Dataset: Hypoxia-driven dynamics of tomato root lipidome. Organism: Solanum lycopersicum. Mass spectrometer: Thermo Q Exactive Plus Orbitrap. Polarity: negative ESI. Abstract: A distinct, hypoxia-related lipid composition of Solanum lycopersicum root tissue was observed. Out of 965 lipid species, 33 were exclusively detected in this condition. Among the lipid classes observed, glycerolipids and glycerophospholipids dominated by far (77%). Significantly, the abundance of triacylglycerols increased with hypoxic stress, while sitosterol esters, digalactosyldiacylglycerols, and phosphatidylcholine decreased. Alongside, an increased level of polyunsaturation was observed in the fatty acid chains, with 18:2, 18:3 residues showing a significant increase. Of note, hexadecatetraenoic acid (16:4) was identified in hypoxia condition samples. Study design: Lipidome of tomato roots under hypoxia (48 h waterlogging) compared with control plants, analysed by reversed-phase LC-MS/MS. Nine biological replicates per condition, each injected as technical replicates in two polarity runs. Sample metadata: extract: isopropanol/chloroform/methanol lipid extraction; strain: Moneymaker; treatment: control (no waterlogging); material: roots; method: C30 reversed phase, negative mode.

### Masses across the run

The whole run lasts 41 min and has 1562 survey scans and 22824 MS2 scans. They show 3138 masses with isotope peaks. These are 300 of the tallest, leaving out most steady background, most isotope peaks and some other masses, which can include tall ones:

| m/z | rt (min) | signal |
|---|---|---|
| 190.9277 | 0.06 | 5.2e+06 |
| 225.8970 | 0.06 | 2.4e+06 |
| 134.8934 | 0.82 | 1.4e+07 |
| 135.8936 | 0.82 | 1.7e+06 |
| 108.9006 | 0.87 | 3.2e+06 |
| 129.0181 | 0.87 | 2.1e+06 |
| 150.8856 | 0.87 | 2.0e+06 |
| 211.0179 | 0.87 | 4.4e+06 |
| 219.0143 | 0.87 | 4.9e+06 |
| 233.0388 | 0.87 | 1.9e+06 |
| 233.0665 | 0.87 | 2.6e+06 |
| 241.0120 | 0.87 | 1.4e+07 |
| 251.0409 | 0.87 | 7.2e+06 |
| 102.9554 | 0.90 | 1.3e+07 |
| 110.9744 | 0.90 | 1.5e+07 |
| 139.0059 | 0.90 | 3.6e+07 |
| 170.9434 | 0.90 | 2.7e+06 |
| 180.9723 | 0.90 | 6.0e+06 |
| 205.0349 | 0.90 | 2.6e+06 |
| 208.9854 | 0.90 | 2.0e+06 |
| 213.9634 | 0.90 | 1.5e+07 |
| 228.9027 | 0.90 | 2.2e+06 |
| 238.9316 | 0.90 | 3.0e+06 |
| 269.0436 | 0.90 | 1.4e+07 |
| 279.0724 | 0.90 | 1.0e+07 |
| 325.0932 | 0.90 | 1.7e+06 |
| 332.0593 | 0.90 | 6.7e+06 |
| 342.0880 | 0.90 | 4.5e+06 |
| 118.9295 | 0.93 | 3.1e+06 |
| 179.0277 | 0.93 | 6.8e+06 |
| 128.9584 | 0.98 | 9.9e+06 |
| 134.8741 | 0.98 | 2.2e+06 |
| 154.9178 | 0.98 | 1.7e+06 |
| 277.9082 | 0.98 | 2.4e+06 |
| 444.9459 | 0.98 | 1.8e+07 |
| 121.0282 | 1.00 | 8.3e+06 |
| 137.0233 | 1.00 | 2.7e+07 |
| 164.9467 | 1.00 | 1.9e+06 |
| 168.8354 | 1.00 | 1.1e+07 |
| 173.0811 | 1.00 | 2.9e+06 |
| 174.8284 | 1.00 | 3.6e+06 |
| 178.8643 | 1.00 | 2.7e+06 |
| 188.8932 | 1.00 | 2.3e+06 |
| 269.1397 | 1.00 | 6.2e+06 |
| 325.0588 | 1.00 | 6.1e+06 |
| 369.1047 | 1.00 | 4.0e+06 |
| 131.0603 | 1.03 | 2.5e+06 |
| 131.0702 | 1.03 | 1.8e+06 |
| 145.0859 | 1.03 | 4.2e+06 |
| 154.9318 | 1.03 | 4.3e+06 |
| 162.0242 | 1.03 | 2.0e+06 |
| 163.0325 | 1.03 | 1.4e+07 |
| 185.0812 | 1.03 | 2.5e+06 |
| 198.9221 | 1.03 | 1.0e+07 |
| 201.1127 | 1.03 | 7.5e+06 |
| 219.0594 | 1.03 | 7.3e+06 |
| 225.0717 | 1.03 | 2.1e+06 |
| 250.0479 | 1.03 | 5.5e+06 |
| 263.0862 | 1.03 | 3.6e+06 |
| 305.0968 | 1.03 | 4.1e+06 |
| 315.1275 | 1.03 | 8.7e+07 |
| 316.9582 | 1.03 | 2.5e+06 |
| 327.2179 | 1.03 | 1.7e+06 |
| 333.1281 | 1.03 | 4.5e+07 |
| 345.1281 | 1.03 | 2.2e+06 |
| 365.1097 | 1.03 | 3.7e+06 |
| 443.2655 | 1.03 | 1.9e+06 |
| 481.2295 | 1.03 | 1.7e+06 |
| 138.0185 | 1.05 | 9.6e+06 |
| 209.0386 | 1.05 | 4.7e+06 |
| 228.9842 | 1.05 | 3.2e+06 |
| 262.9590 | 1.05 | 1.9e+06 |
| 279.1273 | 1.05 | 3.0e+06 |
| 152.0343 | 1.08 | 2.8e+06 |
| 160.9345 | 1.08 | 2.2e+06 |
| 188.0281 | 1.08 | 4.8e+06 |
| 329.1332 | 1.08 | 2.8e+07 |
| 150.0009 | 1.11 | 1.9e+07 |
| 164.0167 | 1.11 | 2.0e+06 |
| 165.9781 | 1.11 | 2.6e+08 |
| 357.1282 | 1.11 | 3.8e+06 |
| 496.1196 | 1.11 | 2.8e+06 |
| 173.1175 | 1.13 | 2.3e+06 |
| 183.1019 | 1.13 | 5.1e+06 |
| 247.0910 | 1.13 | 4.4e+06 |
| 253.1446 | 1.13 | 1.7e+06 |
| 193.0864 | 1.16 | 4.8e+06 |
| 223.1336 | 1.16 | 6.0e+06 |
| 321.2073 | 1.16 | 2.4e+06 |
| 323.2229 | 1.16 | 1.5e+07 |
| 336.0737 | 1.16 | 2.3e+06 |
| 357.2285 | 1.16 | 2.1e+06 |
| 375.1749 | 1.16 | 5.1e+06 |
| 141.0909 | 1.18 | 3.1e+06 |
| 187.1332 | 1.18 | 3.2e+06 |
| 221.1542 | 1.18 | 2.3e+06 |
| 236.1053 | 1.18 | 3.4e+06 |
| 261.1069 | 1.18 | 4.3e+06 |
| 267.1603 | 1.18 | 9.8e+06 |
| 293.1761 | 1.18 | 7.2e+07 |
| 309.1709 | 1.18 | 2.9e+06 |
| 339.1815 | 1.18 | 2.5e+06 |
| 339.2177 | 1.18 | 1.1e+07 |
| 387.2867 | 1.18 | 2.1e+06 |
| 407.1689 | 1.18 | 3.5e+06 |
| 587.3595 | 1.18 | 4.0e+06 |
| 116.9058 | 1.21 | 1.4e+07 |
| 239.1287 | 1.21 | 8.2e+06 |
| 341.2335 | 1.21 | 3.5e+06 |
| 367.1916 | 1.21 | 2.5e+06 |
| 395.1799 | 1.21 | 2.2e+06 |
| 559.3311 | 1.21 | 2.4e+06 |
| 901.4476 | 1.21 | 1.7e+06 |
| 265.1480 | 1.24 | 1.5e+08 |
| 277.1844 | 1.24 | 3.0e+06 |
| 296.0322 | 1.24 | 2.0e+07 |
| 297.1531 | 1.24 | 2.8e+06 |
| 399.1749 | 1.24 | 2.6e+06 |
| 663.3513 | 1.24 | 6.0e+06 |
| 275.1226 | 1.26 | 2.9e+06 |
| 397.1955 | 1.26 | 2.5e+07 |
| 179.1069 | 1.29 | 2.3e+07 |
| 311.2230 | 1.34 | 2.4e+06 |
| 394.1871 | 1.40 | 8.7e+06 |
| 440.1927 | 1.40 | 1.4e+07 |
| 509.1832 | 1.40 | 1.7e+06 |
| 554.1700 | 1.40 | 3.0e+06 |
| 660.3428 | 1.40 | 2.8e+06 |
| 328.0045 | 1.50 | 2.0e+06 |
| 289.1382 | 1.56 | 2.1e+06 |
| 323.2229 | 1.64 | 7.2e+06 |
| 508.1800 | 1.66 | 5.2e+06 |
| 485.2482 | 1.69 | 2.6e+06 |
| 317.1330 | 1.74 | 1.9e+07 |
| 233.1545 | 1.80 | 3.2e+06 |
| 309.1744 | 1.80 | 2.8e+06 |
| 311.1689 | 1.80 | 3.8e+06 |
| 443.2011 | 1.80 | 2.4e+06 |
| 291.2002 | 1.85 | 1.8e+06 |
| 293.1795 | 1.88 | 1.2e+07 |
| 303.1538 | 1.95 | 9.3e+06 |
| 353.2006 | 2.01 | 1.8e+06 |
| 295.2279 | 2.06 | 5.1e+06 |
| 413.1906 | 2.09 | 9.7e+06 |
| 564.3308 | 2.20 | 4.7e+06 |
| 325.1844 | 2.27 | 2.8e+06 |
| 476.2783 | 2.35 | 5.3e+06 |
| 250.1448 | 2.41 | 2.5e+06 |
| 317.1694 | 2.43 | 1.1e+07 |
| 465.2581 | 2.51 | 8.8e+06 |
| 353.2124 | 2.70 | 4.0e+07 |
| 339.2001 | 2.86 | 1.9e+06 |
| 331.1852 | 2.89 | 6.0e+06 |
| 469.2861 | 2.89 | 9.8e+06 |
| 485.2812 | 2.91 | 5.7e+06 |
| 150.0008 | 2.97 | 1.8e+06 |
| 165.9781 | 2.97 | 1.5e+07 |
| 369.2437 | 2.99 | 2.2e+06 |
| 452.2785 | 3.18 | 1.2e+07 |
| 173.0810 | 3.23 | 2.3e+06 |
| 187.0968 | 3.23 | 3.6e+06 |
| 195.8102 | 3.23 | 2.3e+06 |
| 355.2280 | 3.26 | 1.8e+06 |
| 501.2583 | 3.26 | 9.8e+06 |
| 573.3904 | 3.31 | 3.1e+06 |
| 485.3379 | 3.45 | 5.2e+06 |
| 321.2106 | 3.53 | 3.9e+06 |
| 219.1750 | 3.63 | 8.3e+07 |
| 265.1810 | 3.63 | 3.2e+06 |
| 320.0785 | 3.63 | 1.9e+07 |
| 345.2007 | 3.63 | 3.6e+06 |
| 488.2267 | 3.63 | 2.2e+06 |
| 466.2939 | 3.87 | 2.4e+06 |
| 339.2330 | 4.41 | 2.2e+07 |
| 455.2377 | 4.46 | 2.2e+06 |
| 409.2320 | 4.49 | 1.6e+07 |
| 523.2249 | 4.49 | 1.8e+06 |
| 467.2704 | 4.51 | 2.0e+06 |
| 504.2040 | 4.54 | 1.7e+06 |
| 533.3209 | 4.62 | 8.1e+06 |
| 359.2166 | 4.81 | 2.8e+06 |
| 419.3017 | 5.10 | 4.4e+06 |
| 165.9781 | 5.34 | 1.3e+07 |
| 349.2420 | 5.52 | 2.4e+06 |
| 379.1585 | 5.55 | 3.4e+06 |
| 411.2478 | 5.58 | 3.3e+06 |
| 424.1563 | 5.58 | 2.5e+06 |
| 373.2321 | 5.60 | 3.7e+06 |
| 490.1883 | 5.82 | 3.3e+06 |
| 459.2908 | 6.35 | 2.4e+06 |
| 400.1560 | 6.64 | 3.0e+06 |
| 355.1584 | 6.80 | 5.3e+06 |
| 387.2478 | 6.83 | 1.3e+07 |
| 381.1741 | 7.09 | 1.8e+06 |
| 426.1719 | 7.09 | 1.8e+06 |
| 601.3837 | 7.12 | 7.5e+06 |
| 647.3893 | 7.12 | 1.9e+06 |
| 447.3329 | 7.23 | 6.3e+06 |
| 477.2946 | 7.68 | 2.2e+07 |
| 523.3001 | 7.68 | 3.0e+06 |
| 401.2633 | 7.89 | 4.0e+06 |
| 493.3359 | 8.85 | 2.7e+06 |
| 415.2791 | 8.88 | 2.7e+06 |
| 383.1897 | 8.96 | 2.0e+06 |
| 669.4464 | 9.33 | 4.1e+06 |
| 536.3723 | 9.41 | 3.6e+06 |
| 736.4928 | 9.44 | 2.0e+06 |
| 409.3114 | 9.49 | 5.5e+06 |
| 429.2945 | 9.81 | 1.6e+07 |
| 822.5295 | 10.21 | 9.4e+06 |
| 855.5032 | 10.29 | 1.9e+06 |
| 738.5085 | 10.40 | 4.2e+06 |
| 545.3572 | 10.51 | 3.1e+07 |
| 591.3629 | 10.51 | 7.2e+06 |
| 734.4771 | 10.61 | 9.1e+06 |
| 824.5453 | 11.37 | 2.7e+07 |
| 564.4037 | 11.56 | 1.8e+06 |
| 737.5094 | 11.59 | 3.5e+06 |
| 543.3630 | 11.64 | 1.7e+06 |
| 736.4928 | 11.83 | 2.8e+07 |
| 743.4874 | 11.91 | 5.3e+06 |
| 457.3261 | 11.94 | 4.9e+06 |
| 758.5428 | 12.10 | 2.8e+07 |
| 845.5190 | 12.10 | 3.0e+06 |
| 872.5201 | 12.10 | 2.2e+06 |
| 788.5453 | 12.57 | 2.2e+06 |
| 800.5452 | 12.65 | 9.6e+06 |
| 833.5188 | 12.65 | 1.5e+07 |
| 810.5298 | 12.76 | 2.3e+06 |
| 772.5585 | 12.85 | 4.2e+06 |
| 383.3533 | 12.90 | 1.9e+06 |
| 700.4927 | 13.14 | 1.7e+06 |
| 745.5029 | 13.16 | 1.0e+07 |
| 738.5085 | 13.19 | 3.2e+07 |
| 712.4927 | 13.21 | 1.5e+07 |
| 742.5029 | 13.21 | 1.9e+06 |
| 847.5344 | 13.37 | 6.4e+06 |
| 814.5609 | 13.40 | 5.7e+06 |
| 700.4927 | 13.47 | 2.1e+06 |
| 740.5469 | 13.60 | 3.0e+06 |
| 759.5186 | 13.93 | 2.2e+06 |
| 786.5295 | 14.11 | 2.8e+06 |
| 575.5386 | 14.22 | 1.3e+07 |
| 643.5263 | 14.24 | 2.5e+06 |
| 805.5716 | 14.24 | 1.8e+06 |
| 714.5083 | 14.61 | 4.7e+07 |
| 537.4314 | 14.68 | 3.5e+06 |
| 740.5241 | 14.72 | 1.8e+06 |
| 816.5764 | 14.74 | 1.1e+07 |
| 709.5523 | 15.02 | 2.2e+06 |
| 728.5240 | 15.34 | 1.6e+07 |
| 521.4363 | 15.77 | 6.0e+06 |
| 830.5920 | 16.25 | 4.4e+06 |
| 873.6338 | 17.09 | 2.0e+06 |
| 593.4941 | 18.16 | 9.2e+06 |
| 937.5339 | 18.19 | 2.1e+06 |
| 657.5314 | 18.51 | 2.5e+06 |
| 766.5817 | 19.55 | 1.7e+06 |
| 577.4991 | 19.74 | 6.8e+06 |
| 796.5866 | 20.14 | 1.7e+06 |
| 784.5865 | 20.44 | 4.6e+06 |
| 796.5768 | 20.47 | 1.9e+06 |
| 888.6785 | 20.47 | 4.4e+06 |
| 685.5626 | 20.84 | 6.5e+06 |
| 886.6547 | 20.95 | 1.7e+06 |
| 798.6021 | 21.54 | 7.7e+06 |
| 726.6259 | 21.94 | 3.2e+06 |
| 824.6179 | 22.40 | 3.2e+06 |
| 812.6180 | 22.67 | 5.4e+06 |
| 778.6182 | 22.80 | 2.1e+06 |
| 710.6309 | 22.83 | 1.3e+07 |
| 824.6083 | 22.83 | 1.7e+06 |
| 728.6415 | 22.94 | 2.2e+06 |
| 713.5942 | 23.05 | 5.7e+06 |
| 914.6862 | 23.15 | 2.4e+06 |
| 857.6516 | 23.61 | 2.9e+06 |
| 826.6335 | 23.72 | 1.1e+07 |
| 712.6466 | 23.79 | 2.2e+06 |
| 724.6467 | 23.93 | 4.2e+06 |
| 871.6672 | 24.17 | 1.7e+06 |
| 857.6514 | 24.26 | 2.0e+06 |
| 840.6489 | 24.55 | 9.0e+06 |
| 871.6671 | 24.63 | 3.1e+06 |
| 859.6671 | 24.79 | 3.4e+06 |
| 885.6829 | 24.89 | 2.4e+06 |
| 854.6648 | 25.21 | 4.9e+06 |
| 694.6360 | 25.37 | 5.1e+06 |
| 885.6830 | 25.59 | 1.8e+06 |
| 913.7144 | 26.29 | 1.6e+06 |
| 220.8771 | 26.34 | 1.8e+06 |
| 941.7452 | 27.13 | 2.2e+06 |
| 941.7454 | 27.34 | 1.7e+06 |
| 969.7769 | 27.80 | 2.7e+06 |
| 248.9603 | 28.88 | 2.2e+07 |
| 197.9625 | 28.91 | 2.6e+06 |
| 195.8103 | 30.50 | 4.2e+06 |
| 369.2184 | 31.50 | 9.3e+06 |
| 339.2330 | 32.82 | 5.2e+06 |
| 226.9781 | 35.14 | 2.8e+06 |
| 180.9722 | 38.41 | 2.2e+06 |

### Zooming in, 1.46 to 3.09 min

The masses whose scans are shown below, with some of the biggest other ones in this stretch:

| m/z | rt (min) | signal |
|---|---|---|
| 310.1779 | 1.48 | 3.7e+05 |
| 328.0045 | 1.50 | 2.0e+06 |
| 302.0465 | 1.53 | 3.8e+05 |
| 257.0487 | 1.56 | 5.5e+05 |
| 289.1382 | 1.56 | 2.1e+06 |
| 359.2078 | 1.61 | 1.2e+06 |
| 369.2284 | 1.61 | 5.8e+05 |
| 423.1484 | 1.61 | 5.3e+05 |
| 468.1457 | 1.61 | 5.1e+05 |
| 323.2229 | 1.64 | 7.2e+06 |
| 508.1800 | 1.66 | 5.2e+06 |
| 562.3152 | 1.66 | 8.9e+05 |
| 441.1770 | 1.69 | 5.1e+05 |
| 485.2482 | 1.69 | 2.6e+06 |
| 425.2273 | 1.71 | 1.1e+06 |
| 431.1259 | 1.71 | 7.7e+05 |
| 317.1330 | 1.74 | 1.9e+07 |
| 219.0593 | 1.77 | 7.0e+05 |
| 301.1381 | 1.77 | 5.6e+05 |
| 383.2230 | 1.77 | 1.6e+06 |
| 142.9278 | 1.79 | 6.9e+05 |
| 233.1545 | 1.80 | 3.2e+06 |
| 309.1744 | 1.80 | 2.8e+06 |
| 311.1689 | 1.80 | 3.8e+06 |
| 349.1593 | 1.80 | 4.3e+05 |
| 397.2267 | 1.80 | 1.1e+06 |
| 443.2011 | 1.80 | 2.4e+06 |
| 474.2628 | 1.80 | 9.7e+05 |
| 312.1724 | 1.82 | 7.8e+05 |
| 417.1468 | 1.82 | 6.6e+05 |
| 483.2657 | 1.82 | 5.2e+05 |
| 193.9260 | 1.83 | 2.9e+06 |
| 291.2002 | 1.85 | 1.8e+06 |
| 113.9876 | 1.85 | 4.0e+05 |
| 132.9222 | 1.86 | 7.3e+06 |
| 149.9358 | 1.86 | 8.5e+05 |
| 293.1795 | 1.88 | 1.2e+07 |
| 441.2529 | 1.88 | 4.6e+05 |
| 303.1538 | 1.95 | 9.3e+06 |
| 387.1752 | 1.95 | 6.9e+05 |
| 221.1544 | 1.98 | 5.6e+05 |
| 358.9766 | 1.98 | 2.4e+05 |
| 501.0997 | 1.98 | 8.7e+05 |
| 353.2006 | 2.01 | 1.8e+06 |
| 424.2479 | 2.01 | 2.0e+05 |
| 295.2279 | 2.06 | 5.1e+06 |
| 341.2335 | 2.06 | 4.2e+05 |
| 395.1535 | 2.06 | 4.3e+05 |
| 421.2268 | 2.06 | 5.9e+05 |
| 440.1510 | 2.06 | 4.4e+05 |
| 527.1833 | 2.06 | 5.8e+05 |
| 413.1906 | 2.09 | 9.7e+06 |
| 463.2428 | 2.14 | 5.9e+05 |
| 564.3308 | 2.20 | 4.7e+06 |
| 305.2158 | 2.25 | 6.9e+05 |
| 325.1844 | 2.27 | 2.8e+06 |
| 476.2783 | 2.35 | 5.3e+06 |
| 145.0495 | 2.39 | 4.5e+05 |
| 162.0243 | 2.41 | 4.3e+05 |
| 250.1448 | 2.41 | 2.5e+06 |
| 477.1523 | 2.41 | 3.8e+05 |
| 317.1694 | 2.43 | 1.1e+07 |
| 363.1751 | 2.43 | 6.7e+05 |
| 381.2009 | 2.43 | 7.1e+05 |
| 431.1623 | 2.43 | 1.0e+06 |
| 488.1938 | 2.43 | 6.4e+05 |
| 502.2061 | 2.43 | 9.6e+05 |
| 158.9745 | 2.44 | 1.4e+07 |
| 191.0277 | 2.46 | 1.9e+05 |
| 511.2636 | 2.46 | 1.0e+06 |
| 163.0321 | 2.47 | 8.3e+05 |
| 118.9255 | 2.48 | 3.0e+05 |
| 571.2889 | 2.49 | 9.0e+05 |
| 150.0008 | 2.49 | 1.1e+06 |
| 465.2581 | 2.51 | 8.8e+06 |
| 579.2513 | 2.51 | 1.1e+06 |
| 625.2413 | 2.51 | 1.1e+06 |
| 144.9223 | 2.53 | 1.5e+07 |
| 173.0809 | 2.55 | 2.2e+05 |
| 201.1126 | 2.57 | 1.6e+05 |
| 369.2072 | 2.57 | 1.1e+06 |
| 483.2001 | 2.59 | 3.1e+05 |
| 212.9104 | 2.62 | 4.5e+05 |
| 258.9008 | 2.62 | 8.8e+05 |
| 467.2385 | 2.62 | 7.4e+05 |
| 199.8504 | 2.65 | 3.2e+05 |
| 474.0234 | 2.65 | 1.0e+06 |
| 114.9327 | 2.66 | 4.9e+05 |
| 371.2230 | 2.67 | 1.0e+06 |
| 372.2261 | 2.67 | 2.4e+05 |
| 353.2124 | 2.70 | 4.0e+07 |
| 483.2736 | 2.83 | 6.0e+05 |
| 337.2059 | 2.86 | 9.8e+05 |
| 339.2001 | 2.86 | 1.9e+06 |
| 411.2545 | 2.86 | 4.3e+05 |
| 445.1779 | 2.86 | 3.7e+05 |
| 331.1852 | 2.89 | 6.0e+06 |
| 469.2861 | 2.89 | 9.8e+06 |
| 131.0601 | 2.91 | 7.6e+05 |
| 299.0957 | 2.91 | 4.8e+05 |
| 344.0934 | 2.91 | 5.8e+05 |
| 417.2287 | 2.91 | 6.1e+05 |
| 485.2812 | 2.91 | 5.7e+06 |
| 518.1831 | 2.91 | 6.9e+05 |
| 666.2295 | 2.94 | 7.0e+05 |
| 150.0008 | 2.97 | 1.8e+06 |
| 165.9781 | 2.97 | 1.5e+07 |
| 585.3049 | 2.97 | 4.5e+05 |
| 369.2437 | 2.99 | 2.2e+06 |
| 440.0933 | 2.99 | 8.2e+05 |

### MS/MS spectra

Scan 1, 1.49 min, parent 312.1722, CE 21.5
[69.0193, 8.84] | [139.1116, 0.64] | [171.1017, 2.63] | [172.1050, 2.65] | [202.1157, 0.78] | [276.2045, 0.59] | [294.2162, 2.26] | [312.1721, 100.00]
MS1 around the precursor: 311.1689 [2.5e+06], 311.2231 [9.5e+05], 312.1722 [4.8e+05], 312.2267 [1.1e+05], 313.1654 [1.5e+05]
Tentative composition C17H27O3S-. What was isolated is the M+1 isotope of that ion.

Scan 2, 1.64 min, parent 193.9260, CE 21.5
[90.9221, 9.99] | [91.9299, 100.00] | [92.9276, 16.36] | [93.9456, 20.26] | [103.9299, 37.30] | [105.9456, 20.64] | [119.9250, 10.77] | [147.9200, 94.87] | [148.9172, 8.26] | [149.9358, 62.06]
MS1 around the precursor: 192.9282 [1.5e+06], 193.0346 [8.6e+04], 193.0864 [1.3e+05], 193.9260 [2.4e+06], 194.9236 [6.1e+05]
Reads as inorganic or metal-containing ion.

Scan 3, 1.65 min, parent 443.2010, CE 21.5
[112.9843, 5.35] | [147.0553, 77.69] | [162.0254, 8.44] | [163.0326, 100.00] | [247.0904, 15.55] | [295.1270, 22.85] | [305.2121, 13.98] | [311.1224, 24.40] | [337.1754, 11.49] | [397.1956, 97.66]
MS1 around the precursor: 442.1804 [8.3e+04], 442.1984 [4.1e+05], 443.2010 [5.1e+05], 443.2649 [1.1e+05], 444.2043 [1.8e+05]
Tentative composition C24H31N2O4S-.
Peak formulas, by exact mass: 397.1956 C23H29N2O2S- (loss of CH2O2); 311.1224 C18H19N2OS- (loss of C6H12O3); 295.1270 C18H19N2S- (loss of C6H12O4); 247.0904 C13H15N2OS- (loss of C11H16O3); 163.0326 C8H7N2S-

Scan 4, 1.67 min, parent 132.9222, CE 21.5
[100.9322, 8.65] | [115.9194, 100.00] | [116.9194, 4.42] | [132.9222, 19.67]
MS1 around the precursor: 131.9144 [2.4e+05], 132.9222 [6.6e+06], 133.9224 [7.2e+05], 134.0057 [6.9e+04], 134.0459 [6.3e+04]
Reads as inorganic or metal-containing ion. A better scan would help confirm this.

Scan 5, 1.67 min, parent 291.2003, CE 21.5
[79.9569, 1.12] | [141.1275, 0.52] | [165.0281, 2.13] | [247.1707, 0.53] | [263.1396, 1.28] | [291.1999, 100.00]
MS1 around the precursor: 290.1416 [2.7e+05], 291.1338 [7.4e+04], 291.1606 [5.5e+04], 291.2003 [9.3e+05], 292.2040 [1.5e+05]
Tentative composition C15H31O3S-. A better scan would help confirm this.

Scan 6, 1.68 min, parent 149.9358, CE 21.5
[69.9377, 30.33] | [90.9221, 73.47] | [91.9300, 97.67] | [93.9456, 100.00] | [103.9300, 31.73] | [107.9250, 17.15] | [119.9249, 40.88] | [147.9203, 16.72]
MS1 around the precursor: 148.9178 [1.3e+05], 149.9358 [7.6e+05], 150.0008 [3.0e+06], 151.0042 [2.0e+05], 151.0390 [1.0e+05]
Reads as inorganic or metal-containing ion. The spectrum may be mixed.

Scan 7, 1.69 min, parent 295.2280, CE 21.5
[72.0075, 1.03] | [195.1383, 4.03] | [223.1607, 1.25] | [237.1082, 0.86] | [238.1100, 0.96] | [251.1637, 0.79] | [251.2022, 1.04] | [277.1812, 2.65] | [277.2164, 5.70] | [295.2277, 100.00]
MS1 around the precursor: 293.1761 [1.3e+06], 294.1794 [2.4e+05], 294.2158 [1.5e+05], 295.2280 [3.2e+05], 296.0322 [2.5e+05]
Composition C18H31O3-; not identified further. Likely class: Fatty Acyls. A better scan would help confirm this.
Peak formulas, by exact mass: 295.2277 C18H31O3- (precursor); 277.2164 C18H29O2- (loss of H2O); 251.2022 C16H27O2- (loss of C2H4O); 195.1383 C12H19O2- (loss of C6H12O)

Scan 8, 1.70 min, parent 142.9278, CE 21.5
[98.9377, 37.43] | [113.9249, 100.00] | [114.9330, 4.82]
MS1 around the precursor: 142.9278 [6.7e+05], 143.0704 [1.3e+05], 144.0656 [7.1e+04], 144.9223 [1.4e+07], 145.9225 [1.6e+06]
Reads as inorganic or metal-containing ion. A better scan would help confirm this.

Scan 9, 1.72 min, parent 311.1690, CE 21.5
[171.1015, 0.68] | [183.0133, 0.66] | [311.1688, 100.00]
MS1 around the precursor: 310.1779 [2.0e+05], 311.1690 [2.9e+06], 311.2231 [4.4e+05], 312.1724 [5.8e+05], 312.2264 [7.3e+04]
Tentative composition C17H27O3S-. A better scan would help confirm this.

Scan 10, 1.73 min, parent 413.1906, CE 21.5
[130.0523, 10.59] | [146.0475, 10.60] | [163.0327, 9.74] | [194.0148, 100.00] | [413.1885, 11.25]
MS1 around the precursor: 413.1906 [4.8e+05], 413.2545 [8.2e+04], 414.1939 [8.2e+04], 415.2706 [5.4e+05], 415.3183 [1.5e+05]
Likely formula C23H30N2O3S ([M-H]-, ion C23H29N2O3S-).
Peak formulas, by exact mass: 413.1885 C23H29N2O3S- (precursor); 194.0148 C8H6N2O2S-•; 163.0327 C8H7N2S-
Structure candidates for C23H30N2O3S [M-H]-, most likely first: Cc1ccc2nc(S(=O)(=O)Cc3cc(C(C)(C)C)c(O)c(C(C)(C)C)c3)[nH]c2c1 (in silico) 0.15; something else 0.85

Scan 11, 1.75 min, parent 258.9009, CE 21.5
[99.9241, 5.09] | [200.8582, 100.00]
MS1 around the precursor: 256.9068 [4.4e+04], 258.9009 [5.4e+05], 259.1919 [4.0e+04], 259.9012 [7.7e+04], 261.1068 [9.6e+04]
Reads as inorganic or metal-containing ion. A better scan would help confirm this.

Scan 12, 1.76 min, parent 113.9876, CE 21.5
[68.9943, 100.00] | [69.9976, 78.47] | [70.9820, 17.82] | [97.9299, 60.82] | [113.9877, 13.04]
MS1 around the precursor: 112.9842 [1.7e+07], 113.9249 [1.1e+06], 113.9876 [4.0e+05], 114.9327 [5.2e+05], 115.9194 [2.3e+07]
Precursor loses CO2 to 69.9976. The spectrum may be mixed.

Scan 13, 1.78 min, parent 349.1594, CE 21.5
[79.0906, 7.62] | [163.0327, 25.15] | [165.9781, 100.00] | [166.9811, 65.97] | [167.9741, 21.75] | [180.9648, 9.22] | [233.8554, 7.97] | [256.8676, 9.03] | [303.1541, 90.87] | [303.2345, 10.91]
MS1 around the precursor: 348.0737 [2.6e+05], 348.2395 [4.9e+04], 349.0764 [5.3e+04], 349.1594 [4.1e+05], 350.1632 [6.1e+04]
Tentative composition C18H25N2O3S-. This ion alone may not settle the call.
Peak formulas, by exact mass: 303.1541 C17H23N2OS- (loss of CH2O2); 163.0327 C8H7N2S- (loss of C10H18O3)

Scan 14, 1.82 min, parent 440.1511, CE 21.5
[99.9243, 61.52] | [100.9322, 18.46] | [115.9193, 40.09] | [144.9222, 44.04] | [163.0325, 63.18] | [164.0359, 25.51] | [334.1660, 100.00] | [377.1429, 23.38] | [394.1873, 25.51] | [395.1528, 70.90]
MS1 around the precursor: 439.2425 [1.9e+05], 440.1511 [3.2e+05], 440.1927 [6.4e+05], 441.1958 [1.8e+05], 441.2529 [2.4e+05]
Formula candidates: C19H28N3O5P2- 0.12. The spectrum may be mixed.

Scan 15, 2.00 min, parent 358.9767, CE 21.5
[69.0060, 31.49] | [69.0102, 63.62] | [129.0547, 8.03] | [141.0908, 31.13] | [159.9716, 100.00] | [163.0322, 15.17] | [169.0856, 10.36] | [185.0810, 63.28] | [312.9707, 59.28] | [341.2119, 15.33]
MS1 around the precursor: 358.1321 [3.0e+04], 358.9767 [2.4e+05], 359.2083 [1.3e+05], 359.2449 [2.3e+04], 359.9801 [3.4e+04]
Composition C14H10Cl3N2O3-; not identified further. Likely class: Benzene and substituted derivatives.
Peak formulas, by exact mass: 312.9707 C13H8Cl3N2O- (loss of CH2O2); 163.0322 C10H8Cl- (loss of C4H2Cl2N2O3); 159.9716 C6H4Cl2N- (loss of C8H6ClNO3); 69.0102 C2HN2O-

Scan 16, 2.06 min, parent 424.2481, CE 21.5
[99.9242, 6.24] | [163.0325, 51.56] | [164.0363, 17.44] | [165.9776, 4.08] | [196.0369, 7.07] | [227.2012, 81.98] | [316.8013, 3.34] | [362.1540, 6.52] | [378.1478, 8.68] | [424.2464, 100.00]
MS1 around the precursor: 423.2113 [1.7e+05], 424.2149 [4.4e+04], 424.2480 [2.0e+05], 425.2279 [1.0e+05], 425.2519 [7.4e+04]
LPE 14:0, C19H40NO7P, [M-H]-; lysophosphatidylethanolamine by its class-specific fragments.
Peak formulas, by exact mass: 424.2464 C19H39NO7P- (precursor); 227.2012 C14H27O2- (loss of C5H12NO5P)

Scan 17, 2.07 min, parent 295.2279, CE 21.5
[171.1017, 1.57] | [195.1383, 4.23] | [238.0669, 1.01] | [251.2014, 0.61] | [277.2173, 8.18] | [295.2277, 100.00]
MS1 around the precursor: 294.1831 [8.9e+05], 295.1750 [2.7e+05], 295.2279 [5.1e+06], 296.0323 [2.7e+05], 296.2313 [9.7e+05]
Composition C18H31O3-; not identified further.
Peak formulas, by exact mass: 295.2277 C18H31O3- (precursor); 277.2173 C18H29O2- (loss of H2O); 251.2014 C16H27O2- (loss of C2H4O); 195.1383 C12H19O2- (loss of C6H12O); 171.1017 C9H15O3- (loss of C9H16)

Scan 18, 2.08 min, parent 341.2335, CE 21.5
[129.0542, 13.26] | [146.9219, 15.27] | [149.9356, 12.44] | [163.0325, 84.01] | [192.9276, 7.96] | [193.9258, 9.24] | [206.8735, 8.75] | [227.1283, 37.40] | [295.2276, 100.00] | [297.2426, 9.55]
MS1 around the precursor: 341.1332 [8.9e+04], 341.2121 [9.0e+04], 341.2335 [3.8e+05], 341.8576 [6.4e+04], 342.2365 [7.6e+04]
Composition C19H33O5-; not identified further.
Peak formulas, by exact mass: 297.2426 C18H33O3- (loss of CO2); 295.2276 C18H31O3- (loss of CH2O2); 227.1283 C12H19O4- (loss of C7H14O)

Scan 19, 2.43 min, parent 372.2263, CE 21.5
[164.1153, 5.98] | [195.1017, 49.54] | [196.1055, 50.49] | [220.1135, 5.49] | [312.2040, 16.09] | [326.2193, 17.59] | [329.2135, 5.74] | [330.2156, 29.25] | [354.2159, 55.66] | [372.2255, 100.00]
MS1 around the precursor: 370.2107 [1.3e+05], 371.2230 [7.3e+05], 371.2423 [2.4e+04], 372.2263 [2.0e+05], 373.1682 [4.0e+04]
Precursor loses H2O to 354.2159, C2H2O to 330.2156, CH2O2 to 326.2193, C2H4O2 to 312.2040.

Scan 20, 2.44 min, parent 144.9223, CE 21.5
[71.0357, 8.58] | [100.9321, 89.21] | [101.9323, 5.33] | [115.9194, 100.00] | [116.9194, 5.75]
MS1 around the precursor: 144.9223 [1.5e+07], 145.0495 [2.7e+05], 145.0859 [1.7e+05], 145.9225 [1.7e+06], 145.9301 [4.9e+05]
Reads as inorganic or metal-containing ion.

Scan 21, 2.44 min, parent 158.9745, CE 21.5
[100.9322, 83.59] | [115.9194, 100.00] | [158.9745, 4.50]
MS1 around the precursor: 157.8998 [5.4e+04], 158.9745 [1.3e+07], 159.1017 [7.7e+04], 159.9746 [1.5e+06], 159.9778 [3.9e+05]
Reads as inorganic or metal-containing ion.

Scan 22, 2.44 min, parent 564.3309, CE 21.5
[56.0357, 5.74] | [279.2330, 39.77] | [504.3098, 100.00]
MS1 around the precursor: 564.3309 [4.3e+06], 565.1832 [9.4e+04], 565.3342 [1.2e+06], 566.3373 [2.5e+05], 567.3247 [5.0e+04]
Likely formula C26H50NO7P ([M+HCOO]-, ion C27H51NO9P-). Likely class: Glycerophospholipids.
Peak formulas, by exact mass: 504.3098 C25H47NO7P- (loss of C2H4O2); 279.2330 C18H31O2-

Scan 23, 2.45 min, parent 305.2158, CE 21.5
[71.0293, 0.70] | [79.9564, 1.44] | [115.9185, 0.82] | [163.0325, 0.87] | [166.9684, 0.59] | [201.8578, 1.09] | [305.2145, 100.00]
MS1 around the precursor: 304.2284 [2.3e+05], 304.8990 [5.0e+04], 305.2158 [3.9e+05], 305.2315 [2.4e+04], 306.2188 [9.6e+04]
Tentatively 1-Hexadecanesulfonic acid, CCCCCCCCCCCCCCCCS(=O)(=O)O or a related isomer (C16H34O3S, [M-H]-).

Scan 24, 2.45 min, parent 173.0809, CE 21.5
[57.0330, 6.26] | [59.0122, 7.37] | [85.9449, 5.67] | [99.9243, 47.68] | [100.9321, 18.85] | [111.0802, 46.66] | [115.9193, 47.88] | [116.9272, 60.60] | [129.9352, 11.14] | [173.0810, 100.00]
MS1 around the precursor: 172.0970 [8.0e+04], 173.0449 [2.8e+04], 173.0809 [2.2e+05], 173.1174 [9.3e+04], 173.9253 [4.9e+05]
Reads as inorganic or metal-containing ion.

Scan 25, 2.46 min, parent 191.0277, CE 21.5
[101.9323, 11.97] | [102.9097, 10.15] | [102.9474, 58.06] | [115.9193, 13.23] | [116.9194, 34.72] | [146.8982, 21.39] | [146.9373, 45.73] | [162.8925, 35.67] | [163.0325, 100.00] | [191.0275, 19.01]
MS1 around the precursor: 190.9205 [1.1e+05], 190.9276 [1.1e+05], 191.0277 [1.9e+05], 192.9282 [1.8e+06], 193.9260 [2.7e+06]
Reads as inorganic or metal-containing ion. The spectrum may be mixed.

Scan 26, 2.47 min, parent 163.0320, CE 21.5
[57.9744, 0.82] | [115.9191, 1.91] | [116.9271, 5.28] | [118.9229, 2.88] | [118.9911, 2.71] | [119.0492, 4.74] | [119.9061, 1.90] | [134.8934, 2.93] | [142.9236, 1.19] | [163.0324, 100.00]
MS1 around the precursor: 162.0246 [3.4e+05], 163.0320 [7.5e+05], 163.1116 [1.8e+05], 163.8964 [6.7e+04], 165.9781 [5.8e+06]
Reads as inorganic or metal-containing ion.

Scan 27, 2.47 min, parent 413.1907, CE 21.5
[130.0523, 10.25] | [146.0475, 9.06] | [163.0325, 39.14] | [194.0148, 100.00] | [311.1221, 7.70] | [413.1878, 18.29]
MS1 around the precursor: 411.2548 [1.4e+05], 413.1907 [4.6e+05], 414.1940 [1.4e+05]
Likely formula C23H30N2O3S ([M-H]-, ion C23H29N2O3S-).
Peak formulas, by exact mass: 413.1878 C23H29N2O3S- (precursor); 311.1221 C18H19N2OS- (loss of C5H10O2); 194.0148 C8H6N2O2S-•
Structure candidates for C23H30N2O3S [M-H]-, most likely first: Cc1ccc2nc(S(=O)(=O)Cc3cc(C(C)(C)C)c(O)c(C(C)(C)C)c3)[nH]c2c1 (in silico) 0.15; something else 0.85

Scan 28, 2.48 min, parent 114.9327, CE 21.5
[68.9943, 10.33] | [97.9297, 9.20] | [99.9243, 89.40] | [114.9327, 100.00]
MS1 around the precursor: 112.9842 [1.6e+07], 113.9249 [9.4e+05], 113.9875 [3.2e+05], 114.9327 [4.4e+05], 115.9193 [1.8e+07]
Reads as inorganic or metal-containing ion. A better scan would help confirm this.

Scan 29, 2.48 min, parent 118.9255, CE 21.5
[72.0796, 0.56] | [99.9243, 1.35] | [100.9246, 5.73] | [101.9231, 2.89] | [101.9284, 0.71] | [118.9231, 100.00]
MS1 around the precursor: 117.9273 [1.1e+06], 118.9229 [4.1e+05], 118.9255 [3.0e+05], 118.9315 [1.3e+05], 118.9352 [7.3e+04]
Reads as inorganic or metal-containing ion. The spectrum may be mixed.

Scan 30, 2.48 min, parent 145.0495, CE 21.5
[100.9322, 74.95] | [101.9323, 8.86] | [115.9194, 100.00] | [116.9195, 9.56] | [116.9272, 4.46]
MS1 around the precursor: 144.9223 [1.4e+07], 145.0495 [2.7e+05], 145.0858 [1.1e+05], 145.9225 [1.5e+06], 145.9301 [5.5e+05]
Reads as inorganic or metal-containing ion. The spectrum may be mixed.

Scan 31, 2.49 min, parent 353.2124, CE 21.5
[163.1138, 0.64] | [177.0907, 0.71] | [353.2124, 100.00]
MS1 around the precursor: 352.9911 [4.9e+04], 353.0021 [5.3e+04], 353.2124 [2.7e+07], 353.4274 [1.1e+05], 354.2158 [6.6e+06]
Tentative composition C23H29O3-. A better scan would help confirm this.

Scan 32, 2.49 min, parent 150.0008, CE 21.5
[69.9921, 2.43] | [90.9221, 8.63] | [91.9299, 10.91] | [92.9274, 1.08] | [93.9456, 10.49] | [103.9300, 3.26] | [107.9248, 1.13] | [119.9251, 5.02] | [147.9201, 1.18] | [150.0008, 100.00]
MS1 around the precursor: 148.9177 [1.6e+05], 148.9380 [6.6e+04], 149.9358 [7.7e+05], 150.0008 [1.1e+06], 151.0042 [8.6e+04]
Reads as inorganic or metal-containing ion.

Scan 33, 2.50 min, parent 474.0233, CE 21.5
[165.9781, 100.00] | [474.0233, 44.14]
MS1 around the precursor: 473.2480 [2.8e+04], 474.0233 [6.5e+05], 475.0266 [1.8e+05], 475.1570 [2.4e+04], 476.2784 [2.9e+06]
Reads as inorganic or metal-containing ion. A better scan would help confirm this.

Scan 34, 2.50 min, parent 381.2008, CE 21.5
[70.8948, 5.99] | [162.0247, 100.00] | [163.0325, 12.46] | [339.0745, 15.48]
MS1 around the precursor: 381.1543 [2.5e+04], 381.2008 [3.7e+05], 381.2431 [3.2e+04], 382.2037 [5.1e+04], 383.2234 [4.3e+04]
Tentative composition C23H29N2OS-.
Peak formulas, by exact mass: 163.0325 C8H7N2S-; 162.0247 C8H6N2S-•
Structure candidates for C23H30N2OS [M-H]-, most likely first: Cc1ccc2nc(SCc3cc(C(C)(C)C)c(O)c(C(C)(C)C)c3)[nH]c2c1 (in silico) 0.15; something else 0.85

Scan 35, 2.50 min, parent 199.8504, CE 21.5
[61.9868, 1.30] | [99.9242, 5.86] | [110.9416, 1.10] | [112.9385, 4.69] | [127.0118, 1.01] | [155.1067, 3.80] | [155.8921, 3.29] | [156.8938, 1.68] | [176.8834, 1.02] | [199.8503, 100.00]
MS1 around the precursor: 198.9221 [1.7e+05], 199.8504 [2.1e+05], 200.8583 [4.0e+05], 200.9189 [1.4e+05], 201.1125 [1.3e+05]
Reads as inorganic or metal-containing ion.

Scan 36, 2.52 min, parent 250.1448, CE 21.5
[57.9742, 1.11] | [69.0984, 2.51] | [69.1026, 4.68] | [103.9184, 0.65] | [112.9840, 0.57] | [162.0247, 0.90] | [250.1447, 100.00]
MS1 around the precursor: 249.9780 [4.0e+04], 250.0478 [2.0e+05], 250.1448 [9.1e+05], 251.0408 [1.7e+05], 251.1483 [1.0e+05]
Reads as inorganic or metal-containing ion. A better scan would help confirm this.

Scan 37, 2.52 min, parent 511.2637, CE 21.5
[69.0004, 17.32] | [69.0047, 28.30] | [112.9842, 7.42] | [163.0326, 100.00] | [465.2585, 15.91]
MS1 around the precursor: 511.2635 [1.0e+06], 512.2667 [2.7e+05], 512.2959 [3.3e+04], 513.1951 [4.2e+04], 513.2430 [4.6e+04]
Precursor loses CH2O2 to 465.2585.

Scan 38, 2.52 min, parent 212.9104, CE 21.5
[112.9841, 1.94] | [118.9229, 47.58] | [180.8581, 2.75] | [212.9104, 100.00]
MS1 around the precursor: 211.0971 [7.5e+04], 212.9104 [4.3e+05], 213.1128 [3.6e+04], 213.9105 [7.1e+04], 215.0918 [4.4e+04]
Reads as inorganic or metal-containing ion.

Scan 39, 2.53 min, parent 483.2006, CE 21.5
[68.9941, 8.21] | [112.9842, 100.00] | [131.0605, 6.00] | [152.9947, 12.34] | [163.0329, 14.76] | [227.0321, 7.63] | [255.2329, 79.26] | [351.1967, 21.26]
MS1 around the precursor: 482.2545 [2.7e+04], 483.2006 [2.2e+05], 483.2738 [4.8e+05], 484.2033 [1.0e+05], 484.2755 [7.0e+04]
Tentative composition C25H30F3O6-. This ion alone may not settle the call. The spectrum may be mixed.

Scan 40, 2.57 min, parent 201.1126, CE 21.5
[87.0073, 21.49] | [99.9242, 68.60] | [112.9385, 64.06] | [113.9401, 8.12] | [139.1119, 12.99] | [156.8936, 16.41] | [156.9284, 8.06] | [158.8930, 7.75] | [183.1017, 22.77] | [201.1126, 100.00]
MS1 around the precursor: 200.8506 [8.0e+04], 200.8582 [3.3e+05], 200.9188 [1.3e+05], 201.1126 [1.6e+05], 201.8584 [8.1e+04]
Likely formula C10H18O4 ([M-H]-, ion C10H17O4-). The spectrum may be mixed.

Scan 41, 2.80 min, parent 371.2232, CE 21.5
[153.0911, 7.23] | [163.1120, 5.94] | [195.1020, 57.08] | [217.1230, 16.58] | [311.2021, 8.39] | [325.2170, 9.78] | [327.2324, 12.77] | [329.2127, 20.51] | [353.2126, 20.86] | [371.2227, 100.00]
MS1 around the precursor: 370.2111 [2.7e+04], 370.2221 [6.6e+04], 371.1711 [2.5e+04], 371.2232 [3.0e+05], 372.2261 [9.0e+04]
Composition C23H31O4-; not identified further.
Peak formulas, by exact mass: 371.2227 C23H31O4- (precursor); 353.2126 C23H29O3- (loss of H2O); 329.2127 C21H29O3- (loss of C2H2O); 327.2324 C22H31O2- (loss of CO2); 325.2170 C22H29O2- (loss of CH2O2); 311.2021 C21H27O2- (loss of C2H4O2); 217.1230 C14H17O2- (loss of C9H14O2); 195.1020 C11H15O3- (loss of C12H16O); 163.1120 C11H15O-; 153.0911 C9H13O2-

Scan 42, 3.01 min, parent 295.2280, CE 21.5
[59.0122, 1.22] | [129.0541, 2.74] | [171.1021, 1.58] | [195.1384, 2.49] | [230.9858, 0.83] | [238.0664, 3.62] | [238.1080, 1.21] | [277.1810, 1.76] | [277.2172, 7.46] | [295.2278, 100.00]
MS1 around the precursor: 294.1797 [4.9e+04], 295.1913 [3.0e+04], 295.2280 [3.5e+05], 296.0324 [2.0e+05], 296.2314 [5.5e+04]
Composition C18H31O3-; not identified further. Likely class: Fatty Acyls.
Peak formulas, by exact mass: 295.2278 C18H31O3- (precursor); 277.2172 C18H29O2- (loss of H2O); 195.1384 C12H19O2- (loss of C6H12O); 171.1021 C9H15O3- (loss of C9H16)

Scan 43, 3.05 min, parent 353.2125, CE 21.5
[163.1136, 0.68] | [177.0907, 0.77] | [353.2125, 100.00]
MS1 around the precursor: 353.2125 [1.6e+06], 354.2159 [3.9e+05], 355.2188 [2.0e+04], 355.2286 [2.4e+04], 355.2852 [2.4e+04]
Composition C23H29O3-; not identified further. A better scan would help confirm this.

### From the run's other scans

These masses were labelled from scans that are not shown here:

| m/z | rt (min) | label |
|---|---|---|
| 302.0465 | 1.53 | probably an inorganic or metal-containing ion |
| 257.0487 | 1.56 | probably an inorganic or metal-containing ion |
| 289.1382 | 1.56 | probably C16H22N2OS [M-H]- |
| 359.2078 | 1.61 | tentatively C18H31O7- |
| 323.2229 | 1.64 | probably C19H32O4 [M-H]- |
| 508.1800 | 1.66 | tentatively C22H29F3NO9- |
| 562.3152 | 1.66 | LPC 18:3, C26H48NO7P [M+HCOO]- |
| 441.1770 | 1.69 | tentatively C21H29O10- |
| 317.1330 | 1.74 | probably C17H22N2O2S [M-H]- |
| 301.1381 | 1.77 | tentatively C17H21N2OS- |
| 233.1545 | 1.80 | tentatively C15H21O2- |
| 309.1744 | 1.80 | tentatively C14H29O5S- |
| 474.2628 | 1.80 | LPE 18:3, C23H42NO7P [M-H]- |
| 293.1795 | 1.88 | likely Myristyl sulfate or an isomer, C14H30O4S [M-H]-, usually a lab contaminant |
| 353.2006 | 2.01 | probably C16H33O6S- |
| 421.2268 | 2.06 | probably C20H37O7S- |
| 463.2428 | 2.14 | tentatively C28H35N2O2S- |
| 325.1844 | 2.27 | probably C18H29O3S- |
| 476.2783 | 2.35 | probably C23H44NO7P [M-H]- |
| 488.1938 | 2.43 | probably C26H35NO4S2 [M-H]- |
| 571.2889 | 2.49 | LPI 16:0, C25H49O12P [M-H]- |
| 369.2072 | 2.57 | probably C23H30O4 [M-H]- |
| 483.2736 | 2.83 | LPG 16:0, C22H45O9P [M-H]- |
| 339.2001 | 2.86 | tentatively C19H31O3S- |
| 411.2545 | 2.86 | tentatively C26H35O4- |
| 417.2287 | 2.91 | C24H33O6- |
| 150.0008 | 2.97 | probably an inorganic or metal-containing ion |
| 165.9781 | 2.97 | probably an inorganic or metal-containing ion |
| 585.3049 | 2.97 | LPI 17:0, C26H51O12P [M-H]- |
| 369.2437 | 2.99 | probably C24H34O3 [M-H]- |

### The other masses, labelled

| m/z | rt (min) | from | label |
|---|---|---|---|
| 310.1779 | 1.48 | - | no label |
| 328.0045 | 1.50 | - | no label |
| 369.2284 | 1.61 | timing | probably [M+HCOO]- of the molecule that gives 323.2229 (C19H32O4) |
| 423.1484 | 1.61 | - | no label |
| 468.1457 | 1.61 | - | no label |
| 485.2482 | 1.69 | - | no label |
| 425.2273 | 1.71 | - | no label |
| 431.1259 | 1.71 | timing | probably [M+CF3COO]- of the molecule that gives 317.1330 (C17H22N2O2S) |
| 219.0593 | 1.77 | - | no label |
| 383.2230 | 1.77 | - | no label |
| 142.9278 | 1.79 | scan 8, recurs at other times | probably an inorganic or metal-containing ion (perhaps background, or a peak's tail) |
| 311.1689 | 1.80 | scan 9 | tentatively C17H27O3S- |
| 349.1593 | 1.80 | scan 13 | tentatively C18H25N2O3S- |
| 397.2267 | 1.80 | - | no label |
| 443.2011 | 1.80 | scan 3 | tentatively C24H31N2O4S- |
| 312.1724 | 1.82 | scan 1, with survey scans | probably an isotope peak of 309.1744 |
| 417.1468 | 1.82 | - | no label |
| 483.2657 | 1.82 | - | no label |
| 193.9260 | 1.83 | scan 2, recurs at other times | probably an inorganic or metal-containing ion (perhaps background, or a peak's tail) |
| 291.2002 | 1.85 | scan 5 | tentatively C15H31O3S- |
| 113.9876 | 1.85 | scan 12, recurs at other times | no label (perhaps background, or a peak's tail) |
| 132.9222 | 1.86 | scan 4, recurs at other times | probably an inorganic or metal-containing ion (perhaps background, or a peak's tail) |
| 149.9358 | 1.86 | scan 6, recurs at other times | probably an inorganic or metal-containing ion (perhaps background, or a peak's tail) |
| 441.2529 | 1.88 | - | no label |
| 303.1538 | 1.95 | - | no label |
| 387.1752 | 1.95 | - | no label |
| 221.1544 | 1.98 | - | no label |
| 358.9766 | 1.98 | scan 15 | C14H10Cl3N2O3- |
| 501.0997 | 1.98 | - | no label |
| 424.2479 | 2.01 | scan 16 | LPE 14:0, C19H40NO7P [M-H]- |
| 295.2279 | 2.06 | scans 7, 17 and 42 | probably C18H31O3- |
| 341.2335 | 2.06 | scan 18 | C19H33O5- |
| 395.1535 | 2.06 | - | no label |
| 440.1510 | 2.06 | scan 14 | no label |
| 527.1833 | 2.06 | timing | probably [M+CF3COO]- of the molecule that gives 413.1906 (C23H30N2O3S) |
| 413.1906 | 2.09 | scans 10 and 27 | probably C23H30N2O3S [M-H]- |
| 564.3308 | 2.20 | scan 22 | probably C26H50NO7P [M+HCOO]- |
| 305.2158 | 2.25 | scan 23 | tentatively 1-Hexadecanesulfonic acid or an isomer, C16H34O3S [M-H]-, usually a lab contaminant |
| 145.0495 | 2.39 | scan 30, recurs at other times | probably an inorganic or metal-containing ion (perhaps background, or a peak's tail) |
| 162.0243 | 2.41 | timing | probably an in-source fragment of the molecule that gives 381.2009 (tentatively C23H29N2OS-) |
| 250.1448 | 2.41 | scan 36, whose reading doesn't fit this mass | no label |
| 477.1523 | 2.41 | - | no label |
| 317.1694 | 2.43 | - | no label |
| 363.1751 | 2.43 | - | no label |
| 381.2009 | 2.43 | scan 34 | tentatively C23H29N2OS- |
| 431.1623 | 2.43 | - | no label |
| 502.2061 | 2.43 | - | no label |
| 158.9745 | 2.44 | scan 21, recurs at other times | probably an inorganic or metal-containing ion (perhaps background, or a peak's tail) |
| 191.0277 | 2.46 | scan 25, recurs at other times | probably an inorganic or metal-containing ion (perhaps background, or a peak's tail) |
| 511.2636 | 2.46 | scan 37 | no label |
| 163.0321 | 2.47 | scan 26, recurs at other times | probably an inorganic or metal-containing ion (perhaps background, or a peak's tail) |
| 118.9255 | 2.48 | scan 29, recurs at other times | probably an inorganic or metal-containing ion (perhaps background, or a peak's tail) |
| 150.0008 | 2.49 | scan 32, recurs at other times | probably an inorganic or metal-containing ion (perhaps background, or a peak's tail) |
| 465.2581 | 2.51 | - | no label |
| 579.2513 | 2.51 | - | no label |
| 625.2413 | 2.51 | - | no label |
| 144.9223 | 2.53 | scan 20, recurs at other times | probably an inorganic or metal-containing ion (perhaps background, or a peak's tail) |
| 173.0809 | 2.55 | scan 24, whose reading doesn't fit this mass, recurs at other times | no label (perhaps background, or a peak's tail) |
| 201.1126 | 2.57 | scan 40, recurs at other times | probably C10H18O4 [M-H]- (the spectrum may be mixed) (perhaps background, or a peak's tail) |
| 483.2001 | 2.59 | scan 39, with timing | probably [M+CF3COO]- of the molecule that gives 369.2072 (C23H30O4) |
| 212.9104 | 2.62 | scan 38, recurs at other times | probably an inorganic or metal-containing ion (perhaps background, or a peak's tail) |
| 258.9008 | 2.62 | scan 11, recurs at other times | probably an inorganic or metal-containing ion (perhaps background, or a peak's tail) |
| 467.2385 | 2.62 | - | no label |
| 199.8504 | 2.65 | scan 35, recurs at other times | probably an inorganic or metal-containing ion (perhaps background, or a peak's tail) |
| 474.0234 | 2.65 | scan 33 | probably an inorganic or metal-containing ion |
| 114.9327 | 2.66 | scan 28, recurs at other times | probably an inorganic or metal-containing ion (perhaps background, or a peak's tail) |
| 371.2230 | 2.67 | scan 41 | C23H31O4- |
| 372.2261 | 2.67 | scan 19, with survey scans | probably an isotope peak of 371.2230 |
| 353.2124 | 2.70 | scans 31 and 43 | tentatively C23H29O3- |
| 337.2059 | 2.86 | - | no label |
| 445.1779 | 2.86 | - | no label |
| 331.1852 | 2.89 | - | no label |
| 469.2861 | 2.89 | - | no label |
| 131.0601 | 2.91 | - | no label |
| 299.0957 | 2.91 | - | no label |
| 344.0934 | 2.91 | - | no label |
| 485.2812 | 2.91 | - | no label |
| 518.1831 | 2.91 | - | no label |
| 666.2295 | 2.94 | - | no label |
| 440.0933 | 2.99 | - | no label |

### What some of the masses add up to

- At 1.64 min, 2 masses probably come from one molecule, C19H32O4: 323.2229 [M-H]- and 369.2284 [M+HCOO]-.
- At 1.74 min, 2 masses probably come from one molecule, C17H22N2O2S: 317.1330 [M-H]- and 431.1259 [M+CF3COO]-.
- At 2.09 min, 2 masses probably come from one molecule, C23H30N2O3S: 413.1906 [M-H]- and 527.1833 [M+CF3COO]-.
- At 2.57 min, 2 masses probably come from one molecule, C23H30O4: 369.2072 [M-H]- and 483.2001 [M+CF3COO]-.